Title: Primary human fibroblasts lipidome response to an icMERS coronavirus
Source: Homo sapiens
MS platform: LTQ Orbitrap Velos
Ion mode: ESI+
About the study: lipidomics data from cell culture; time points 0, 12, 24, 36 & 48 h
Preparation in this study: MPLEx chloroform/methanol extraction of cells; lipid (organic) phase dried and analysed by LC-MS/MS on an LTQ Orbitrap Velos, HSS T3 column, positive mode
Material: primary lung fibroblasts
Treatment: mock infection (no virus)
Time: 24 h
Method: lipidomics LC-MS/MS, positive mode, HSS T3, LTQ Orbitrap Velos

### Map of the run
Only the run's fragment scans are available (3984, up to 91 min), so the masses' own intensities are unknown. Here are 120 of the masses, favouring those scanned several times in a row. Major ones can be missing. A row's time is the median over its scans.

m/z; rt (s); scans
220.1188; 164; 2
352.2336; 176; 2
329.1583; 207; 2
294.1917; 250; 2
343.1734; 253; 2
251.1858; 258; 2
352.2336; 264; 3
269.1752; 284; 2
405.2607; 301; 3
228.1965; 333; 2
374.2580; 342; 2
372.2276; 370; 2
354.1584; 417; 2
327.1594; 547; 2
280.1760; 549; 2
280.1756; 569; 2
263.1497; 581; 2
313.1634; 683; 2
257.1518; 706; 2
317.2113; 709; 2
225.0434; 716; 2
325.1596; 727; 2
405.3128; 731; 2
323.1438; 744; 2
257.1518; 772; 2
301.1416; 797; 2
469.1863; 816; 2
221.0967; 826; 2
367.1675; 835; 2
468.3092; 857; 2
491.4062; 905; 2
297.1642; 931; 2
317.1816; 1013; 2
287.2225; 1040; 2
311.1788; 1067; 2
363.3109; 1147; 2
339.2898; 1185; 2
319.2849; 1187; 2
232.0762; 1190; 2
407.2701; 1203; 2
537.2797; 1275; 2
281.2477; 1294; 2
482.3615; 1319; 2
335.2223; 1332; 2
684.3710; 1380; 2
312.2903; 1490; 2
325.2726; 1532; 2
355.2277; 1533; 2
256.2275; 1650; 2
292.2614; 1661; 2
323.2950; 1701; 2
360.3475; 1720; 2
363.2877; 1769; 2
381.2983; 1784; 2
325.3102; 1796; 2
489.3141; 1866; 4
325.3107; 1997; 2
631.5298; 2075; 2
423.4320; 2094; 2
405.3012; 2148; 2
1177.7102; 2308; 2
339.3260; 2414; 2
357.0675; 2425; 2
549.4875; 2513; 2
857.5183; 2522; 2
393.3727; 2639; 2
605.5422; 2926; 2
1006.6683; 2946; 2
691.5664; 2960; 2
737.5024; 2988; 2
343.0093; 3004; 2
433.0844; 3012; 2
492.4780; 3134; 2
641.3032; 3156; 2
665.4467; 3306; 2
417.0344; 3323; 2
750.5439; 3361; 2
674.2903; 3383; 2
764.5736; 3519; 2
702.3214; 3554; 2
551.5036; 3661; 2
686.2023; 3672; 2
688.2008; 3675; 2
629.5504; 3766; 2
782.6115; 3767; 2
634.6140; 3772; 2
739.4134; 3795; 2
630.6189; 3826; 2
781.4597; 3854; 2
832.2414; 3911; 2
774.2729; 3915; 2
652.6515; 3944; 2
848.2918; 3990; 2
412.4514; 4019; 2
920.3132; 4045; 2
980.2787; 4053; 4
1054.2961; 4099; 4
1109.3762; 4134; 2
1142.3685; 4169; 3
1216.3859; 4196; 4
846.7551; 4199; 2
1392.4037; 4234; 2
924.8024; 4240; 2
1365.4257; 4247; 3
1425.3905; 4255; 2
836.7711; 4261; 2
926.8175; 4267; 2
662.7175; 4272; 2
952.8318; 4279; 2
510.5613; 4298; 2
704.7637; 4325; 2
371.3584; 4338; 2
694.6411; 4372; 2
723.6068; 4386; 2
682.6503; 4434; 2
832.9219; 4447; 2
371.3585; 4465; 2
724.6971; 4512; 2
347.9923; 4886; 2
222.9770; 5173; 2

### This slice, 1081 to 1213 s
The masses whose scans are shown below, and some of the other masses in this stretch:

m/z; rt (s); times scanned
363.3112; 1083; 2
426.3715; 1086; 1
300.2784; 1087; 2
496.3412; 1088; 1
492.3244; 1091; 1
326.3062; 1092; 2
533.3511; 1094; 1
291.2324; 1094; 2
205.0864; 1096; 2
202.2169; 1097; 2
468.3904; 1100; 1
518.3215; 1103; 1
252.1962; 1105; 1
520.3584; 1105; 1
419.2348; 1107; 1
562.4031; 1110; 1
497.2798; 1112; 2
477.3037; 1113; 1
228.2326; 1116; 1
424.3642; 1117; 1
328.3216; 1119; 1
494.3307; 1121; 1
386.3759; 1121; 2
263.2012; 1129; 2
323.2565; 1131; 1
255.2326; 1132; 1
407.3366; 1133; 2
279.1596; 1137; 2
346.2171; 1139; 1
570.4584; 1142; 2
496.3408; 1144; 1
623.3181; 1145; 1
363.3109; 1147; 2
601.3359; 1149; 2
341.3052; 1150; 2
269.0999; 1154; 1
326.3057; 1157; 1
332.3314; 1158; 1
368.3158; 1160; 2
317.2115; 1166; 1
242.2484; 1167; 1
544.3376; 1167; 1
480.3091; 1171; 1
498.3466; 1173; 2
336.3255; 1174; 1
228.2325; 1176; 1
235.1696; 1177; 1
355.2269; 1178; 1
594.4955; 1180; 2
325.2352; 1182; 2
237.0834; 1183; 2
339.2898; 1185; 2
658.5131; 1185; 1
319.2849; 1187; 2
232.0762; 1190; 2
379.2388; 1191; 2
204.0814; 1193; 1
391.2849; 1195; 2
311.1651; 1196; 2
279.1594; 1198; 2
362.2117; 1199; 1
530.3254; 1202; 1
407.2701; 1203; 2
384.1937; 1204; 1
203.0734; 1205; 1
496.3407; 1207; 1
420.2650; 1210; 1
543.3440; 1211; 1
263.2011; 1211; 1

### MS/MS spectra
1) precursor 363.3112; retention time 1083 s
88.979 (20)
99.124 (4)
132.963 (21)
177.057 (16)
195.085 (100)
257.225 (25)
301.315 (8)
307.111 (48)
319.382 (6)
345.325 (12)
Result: Composition C20H43O5+; not identified further. A better scan would help confirm this. Much of the strong signal is not assigned to this ion.

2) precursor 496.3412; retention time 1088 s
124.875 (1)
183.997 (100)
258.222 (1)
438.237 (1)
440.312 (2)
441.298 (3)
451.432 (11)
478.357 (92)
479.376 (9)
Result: Ion formula probably C24H51NO7P+. A better scan would help confirm this. Much of the strong signal is not assigned to this ion.

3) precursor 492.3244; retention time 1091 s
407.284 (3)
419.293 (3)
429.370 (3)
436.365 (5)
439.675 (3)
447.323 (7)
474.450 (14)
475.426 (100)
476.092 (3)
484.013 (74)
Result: Ion formula probably C28H47NO4P+. This ion alone may not settle the call. Much of the strong signal is not assigned to this ion.

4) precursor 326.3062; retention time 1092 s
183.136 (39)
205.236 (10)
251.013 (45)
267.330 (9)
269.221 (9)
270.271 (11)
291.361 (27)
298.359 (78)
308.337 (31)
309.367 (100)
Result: Ion formula probably C20H40NO2+. Much of the strong signal is not assigned to this ion.

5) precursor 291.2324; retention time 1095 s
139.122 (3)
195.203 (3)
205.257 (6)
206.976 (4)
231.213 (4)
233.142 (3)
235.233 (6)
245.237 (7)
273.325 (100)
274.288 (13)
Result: Composition C19H31O2+; not identified further. A better scan would help confirm this. Much of the strong signal is not assigned to this ion.

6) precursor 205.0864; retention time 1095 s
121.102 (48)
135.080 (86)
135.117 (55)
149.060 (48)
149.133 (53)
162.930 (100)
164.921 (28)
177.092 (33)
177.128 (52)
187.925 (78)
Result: Ion formula probably C12H13O3+. This spectrum alone may not be enough to confirm it.

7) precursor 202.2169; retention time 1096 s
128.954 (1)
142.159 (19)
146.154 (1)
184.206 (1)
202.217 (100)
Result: Ion C12H28NO+, likely [M+H]+ of C12H27NO; structure open. Confidence 0.87.
Assigned peaks: 202.217: C12H28NO+ precursor; 184.206: C12H26N+; 142.159: C9H20N+

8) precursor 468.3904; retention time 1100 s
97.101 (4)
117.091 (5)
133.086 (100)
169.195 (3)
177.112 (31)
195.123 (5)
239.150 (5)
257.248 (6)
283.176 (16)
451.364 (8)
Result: Tentatively Hexaethylene glycol monododecyl ether, CCCCCCCCCCCCOCCOCCOCCOCCOCCOCCO or a related isomer (C24H50O7, [M+NH4]+). Confidence 0.52.
Assigned peaks: 451.364: C24H51O7+; 283.176: C12H27O7+; 257.248: C16H33O2+; 239.150: C10H23O6+; 195.123: C8H19O5+; 117.091: C6H13O2+; 97.101: C7H13+
Ranked candidates for C24H50O7 [M+NH4]+: Hexaethylene glycol monododecyl ether, CCCCCCCCCCCCOCCOCCOCCOCCOCCOCCO, p=0.41; none of these, p=0.59

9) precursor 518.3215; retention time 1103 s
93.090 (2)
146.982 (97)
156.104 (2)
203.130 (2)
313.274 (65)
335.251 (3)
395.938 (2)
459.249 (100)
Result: Ion C24H50NNaO7P+, likely [M+Na]+ of C24H50NO7P; structure open. Confidence 1.00.
Assigned peaks: 459.249: C21H41NaO7P+; 313.274: C19H37O3+; 146.982: C2H5NaO4P+

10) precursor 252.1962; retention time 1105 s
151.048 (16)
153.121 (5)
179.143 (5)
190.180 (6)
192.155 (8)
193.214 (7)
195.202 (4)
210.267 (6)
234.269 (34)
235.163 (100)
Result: Ion formula probably C15H26NO2+. Much of the strong signal is not assigned to this ion.

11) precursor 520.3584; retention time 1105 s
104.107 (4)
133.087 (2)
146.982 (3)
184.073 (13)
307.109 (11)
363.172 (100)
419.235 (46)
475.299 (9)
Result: Ion C30H51NO4P+, likely [M+NH4]+ of C30H47O4P; structure open. Confidence 0.75.
Assigned peaks: 475.299: C28H44O4P+; 419.235: C24H36O4P+; 363.172: C20H28O4P+; 307.109: C16H20O4P+; 184.073: C5H15NO4P+
Ranked candidates for C30H47O4P [M+NH4]+: bis(2,4-ditert-butylphenyl) ethyl phosphate, CCOP(=O)(Oc1ccc(C(C)(C)C)cc1C(C)(C)C)Oc1ccc(C(C)(C)C)cc1C(C)(C)C, p=0.39; none of these, p=0.61

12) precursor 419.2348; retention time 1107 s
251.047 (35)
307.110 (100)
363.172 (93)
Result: Tentatively CC(C)(C)c1ccc(OP(=O)(O)Oc2ccccc2C(C)(C)C)c(C(C)(C)C)c1 or a related isomer (C24H35O4P, [M+H]+). Confidence 0.50.
Assigned peaks: 363.172: C20H28O4P+; 307.110: C16H20O4P+; 251.047: C12H12O4P+
Ranked candidates for C24H35O4P [M+H]+: CC(C)(C)c1ccc(OP(=O)(O)Oc2ccccc2C(C)(C)C)c(C(C)(C)C)c1, p=0.11; CC(C)(C)c1ccc(OP(=O)(O)Oc2ccc(C(C)(C)C)cc2C(C)(C)C)cc1 (in silico), p=0.05; none of these, p=0.84

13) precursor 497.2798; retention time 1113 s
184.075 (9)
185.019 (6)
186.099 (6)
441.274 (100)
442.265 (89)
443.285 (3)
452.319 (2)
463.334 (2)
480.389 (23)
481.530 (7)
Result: Ion formula probably C24H41N4O5S+. A better scan would help confirm this.

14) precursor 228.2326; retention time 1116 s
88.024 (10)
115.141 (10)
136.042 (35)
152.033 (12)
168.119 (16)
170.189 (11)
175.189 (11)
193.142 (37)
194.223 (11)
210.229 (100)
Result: Ion formula probably C14H30NO+. A better scan would help confirm this. Much of the strong signal is not assigned to this ion.

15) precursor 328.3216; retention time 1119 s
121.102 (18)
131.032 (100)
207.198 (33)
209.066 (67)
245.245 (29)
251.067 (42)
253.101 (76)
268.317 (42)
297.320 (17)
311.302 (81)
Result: Ion formula probably C20H42NO2+.

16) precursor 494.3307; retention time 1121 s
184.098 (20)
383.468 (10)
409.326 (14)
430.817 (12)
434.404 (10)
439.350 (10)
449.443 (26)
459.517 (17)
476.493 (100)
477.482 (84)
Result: Ion formula probably C28H48NO4S+. Much of the strong signal is not assigned to this ion.

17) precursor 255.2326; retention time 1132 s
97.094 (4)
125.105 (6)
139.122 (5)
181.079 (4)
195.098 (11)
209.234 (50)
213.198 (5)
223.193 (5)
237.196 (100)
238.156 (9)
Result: Composition C16H31O2+; not identified further. A better scan would help confirm this. Much of the strong signal is not assigned to this ion.

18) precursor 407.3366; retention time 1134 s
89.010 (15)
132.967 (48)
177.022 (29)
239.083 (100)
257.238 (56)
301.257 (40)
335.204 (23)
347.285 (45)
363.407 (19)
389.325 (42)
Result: Composition C22H47O6+; not identified further. A better scan would help confirm this. Much of the strong signal is not assigned to this ion.

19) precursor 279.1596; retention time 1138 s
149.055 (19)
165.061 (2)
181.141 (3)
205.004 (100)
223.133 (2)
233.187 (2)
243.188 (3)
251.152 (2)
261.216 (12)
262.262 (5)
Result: Composition C16H23O4+; not identified further. A better scan would help confirm this. Much of the strong signal is not assigned to this ion.

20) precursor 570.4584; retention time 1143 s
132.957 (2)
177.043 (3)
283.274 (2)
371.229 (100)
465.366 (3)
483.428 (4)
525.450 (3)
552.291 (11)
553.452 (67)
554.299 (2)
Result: Ion C29H64NO9+, likely [M+NH4]+ of C29H60O9; structure open. A better scan would help confirm this. Confidence 0.80.
Assigned peaks: 371.229: C16H35O9+
Ranked candidates for C29H60O9 [M+NH4]+: CCCCCCCCCCCCCOCCOCCOCCOCCOCCOCCOCCOCCO, p=0.31; CCCCCCCCCCCC(C)OCCOCCOCCOCCOCCOCCOCCOCCO, p=0.11; CC(C)CCCCCCCCCCOCCOCCOCCOCCOCCOCCOCCOCCO, p=0.03; none of these, p=0.55

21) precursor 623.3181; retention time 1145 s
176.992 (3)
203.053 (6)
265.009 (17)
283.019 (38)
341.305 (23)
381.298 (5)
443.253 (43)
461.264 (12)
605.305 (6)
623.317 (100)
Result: A weak lead: LPI 18:0, C27H53O12P, [M+Na]+. Confidence 0.51.
Assigned peaks: 623.317: C27H53NaO12P+ precursor; 605.305: C27H51NaO11P+; 461.264: C21H43NaO7P+; 443.253: C21H41NaO6P+; 381.298: C21H42NaO4+; 341.305: C21H41O3+; 283.019: C6H13NaO9P+; 265.009: C6H11NaO8P+; 203.053: C6H12NaO6+; 176.992: C3H7NaO5P+

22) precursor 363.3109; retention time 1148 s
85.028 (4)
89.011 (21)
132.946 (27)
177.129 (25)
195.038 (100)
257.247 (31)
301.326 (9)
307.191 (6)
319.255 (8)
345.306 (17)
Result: Composition C20H43O5+; not identified further. A better scan would help confirm this. Much of the strong signal is not assigned to this ion.

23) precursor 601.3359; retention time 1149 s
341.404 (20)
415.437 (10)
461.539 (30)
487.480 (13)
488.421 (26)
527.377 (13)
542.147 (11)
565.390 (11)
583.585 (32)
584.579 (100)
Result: Elutes with scan 21, and the two masses fit one molecule, C27H53O12P, as [M+Na]+ there and [M+H]+ here. That would make the ion C27H54O12P+.

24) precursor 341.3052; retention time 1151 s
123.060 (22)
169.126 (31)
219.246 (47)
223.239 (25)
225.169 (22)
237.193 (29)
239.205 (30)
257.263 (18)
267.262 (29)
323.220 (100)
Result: Ion formula probably C21H41O3+. A better scan would help confirm this. Much of the strong signal is not assigned to this ion.

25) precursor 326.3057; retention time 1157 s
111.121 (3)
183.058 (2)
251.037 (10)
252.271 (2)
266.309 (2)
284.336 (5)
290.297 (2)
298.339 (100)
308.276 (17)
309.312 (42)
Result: Composition C20H40NO2+; not identified further. Much of the strong signal is not assigned to this ion.

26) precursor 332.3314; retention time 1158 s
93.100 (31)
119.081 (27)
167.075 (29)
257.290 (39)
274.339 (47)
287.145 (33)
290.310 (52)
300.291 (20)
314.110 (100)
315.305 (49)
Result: Ion formula probably C23H42N+.

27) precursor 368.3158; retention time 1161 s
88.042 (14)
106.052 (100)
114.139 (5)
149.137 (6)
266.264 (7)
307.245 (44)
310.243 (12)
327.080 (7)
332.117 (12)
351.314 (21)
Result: Composition C22H42NO3+; not identified further. A better scan would help confirm this. Much of the strong signal is not assigned to this ion.

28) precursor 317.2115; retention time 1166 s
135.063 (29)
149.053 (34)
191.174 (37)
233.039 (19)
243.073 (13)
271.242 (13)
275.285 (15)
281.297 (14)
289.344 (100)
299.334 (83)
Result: Ion formula probably C20H29O3+. A better scan would help confirm this. Much of the strong signal is not assigned to this ion.

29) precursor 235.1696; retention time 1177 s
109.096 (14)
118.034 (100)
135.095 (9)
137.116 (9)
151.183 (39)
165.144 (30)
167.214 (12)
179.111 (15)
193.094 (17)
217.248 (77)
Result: Composition C15H23O2+; not identified further. A better scan would help confirm this. Much of the strong signal is not assigned to this ion.

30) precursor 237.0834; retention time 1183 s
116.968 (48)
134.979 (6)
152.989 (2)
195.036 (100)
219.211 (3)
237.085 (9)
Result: Reads as inorganic or metal-containing ion. Confidence 0.93.

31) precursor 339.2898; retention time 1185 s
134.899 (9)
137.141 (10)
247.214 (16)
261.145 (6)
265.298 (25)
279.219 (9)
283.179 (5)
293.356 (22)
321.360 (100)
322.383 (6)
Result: Composition C21H39O3+; not identified further. A better scan would help confirm this. Much of the strong signal is not assigned to this ion.

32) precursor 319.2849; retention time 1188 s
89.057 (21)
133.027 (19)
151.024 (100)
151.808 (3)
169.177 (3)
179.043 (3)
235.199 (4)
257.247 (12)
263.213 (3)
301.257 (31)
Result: Composition C18H39O4+; not identified further. A better scan would help confirm this. Much of the strong signal is not assigned to this ion.

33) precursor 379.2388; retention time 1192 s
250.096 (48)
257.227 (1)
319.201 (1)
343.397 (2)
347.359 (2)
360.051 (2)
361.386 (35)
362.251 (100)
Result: Composition C24H31N2O2+; not identified further. A better scan would help confirm this. Much of the strong signal is not assigned to this ion.

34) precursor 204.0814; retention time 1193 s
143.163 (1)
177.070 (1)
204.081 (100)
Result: Ion formula probably C15H10N+. A better scan would help confirm this. Confidence 0.76.
Assigned peaks: 204.081: C15H10N+ precursor; 177.070: C14H9+

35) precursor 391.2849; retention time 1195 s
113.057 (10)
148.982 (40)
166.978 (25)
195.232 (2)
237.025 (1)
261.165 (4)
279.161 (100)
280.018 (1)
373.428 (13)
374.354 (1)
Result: Ion C24H39O4+, likely [M+H]+ of C24H38O4; structure open.

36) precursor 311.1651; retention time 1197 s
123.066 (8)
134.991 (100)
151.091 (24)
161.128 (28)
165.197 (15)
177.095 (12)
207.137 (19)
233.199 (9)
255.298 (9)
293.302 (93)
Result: Composition C20H23O3+; not identified further. A better scan would help confirm this. Much of the strong signal is not assigned to this ion.

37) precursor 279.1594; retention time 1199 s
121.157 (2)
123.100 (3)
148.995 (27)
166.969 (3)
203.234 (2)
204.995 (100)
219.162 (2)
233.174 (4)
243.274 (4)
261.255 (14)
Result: Composition C16H23O4+; not identified further. A better scan would help confirm this. Much of the strong signal is not assigned to this ion.

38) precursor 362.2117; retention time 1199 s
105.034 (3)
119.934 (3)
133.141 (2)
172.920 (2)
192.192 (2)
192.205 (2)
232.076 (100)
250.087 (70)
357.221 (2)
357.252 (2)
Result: Likely Octocrylene, CCCCC(CC)COC(=O)C(C#N)=C(c1ccccc1)c1ccccc1 (C24H27NO2, [M+H]+). Confidence 0.80.
Assigned peaks: 250.087: C16H12NO2+ (piece *OC(=O)C(C#N)=C(c1ccccc1)c1ccccc1); 232.076: C16H10NO+ (piece *C(=O)C(C#N)=C(c1ccccc1)c1ccccc1)
Ranked candidates for C24H27NO2 [M+H]+: Octocrylene, CCCCC(CC)COC(=O)C(C#N)=C(c1ccccc1)c1ccccc1, p=0.80; none of these, p=0.20

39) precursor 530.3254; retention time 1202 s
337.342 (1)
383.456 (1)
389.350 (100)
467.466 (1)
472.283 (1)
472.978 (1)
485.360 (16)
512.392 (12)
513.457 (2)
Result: Composition C27H49NO7P+; not identified further. A better scan would help confirm this.

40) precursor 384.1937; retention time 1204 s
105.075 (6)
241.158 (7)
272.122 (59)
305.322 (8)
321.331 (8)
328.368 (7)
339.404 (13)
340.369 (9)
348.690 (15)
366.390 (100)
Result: Elutes with scan 38, and together they fit one molecule, C24H27NO2, as [M+H]+ there and [M+Na]+ here. So this ion is probably C24H27NNaO2+.

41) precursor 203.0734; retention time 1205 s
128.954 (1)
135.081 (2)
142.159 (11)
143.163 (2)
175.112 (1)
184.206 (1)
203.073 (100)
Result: Unassigned.

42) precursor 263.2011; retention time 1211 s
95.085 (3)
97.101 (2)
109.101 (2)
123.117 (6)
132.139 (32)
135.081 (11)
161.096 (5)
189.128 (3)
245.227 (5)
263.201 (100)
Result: Ion C17H27O2+, likely [M+H]+ of C17H26O2; structure open.

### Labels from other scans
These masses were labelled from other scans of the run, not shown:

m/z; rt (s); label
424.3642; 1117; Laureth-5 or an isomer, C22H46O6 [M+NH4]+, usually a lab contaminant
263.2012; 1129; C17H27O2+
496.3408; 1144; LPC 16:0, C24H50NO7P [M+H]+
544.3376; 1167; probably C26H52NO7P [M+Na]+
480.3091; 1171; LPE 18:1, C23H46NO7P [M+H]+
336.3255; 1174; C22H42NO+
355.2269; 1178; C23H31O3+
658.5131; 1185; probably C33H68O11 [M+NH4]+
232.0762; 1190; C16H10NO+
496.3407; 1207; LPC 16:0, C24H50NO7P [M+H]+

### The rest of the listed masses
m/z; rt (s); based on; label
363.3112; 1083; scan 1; probably C20H43O5+ (the spectrum may be mixed)
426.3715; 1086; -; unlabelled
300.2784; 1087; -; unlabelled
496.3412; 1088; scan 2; tentatively C24H51NO7P+ (the spectrum may be mixed)
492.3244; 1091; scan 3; tentatively C28H47NO4P+ (the spectrum may be mixed)
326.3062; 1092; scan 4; tentatively C20H40NO2+ (the spectrum may be mixed)
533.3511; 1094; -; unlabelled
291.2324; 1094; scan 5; probably C19H31O2+ (the spectrum may be mixed)
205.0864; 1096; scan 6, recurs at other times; tentatively C12H13O3+ (perhaps background, or a peak's tail)
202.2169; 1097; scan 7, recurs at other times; probably C12H27NO [M+H]+ (perhaps background, or a peak's tail)
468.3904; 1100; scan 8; tentatively Hexaethylene glycol monododecyl ether or an isomer, C24H50O7 [M+NH4]+, usually a lab contaminant
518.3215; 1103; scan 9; probably C24H50NO7P [M+Na]+
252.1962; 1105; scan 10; tentatively C15H26NO2+ (the spectrum may be mixed)
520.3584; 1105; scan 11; probably C30H47O4P [M+NH4]+
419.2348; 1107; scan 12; tentatively CC(C)(C)c1ccc(OP(=O)(O)Oc2ccccc2C(C)(C)C)c(C(C)(C)C)c1 or an isomer, C24H35O4P [M+H]+, usually a lab contaminant
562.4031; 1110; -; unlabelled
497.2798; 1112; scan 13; tentatively C24H41N4O5S+
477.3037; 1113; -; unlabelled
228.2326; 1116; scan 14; tentatively C14H30NO+ (the spectrum may be mixed)
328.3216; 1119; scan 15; tentatively C20H42NO2+
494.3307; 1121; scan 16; tentatively C28H48NO4S+ (the spectrum may be mixed)
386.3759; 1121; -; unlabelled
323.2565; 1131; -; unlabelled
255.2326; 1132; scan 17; probably C16H31O2+ (the spectrum may be mixed)
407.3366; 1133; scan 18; probably C22H47O6+ (the spectrum may be mixed)
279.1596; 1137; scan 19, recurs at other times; probably C16H23O4+ (the spectrum may be mixed) (perhaps background, or a peak's tail)
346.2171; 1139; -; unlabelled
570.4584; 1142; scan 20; probably C29H60O9 [M+NH4]+
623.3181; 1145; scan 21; tentatively LPI 18:0, C27H53O12P [M+Na]+
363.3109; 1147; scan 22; probably C20H43O5+ (the spectrum may be mixed)
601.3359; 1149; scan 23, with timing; probably [M+H]+ of the molecule that gives 623.3181 (tentatively LPI 18:0)
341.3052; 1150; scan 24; tentatively C21H41O3+ (the spectrum may be mixed)
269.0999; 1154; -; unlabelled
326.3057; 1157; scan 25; probably C20H40NO2+ (the spectrum may be mixed)
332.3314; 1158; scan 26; tentatively C23H42N+
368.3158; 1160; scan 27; probably C22H42NO3+ (the spectrum may be mixed)
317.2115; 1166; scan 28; tentatively C20H29O3+ (the spectrum may be mixed)
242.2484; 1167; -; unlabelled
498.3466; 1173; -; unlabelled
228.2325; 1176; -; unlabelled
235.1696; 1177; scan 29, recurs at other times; probably C15H23O2+ (the spectrum may be mixed) (perhaps background, or a peak's tail)
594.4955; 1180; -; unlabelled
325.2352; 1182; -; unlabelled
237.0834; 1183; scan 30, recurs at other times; probably an inorganic or metal-containing ion (perhaps background, or a peak's tail)
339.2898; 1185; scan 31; probably C21H39O3+ (the spectrum may be mixed)
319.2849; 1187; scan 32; probably C18H39O4+ (the spectrum may be mixed)
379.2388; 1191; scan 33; probably C24H31N2O2+ (the spectrum may be mixed)
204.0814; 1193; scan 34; tentatively C15H10N+
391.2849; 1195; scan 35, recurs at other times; probably C24H38O4 [M+H]+ (perhaps background, or a peak's tail)
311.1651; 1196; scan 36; probably C20H23O3+ (the spectrum may be mixed)
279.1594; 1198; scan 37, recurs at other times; probably C16H23O4+ (the spectrum may be mixed) (perhaps background, or a peak's tail)
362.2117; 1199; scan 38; likely Octocrylene, C24H27NO2 [M+H]+, usually a lab contaminant
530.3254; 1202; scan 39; probably C27H49NO7P+
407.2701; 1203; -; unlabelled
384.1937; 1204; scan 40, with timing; probably [M+Na]+ of the molecule that gives 362.2117 (likely Octocrylene), usually a lab contaminant
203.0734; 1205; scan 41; unlabelled
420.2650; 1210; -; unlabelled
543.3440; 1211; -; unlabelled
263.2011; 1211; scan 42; probably C17H26O2 [M+H]+

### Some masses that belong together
- At 1145 s, 2 masses probably come from one molecule, tentatively LPI 18:0 (C27H53O12P): 623.3181 [M+Na]+ and 601.3359 [M+H]+.
- At 1199 s, 2 masses probably come from one molecule, likely Octocrylene (C24H27NO2), usually a lab contaminant: 362.2117 [M+H]+ and 384.1937 [M+Na]+.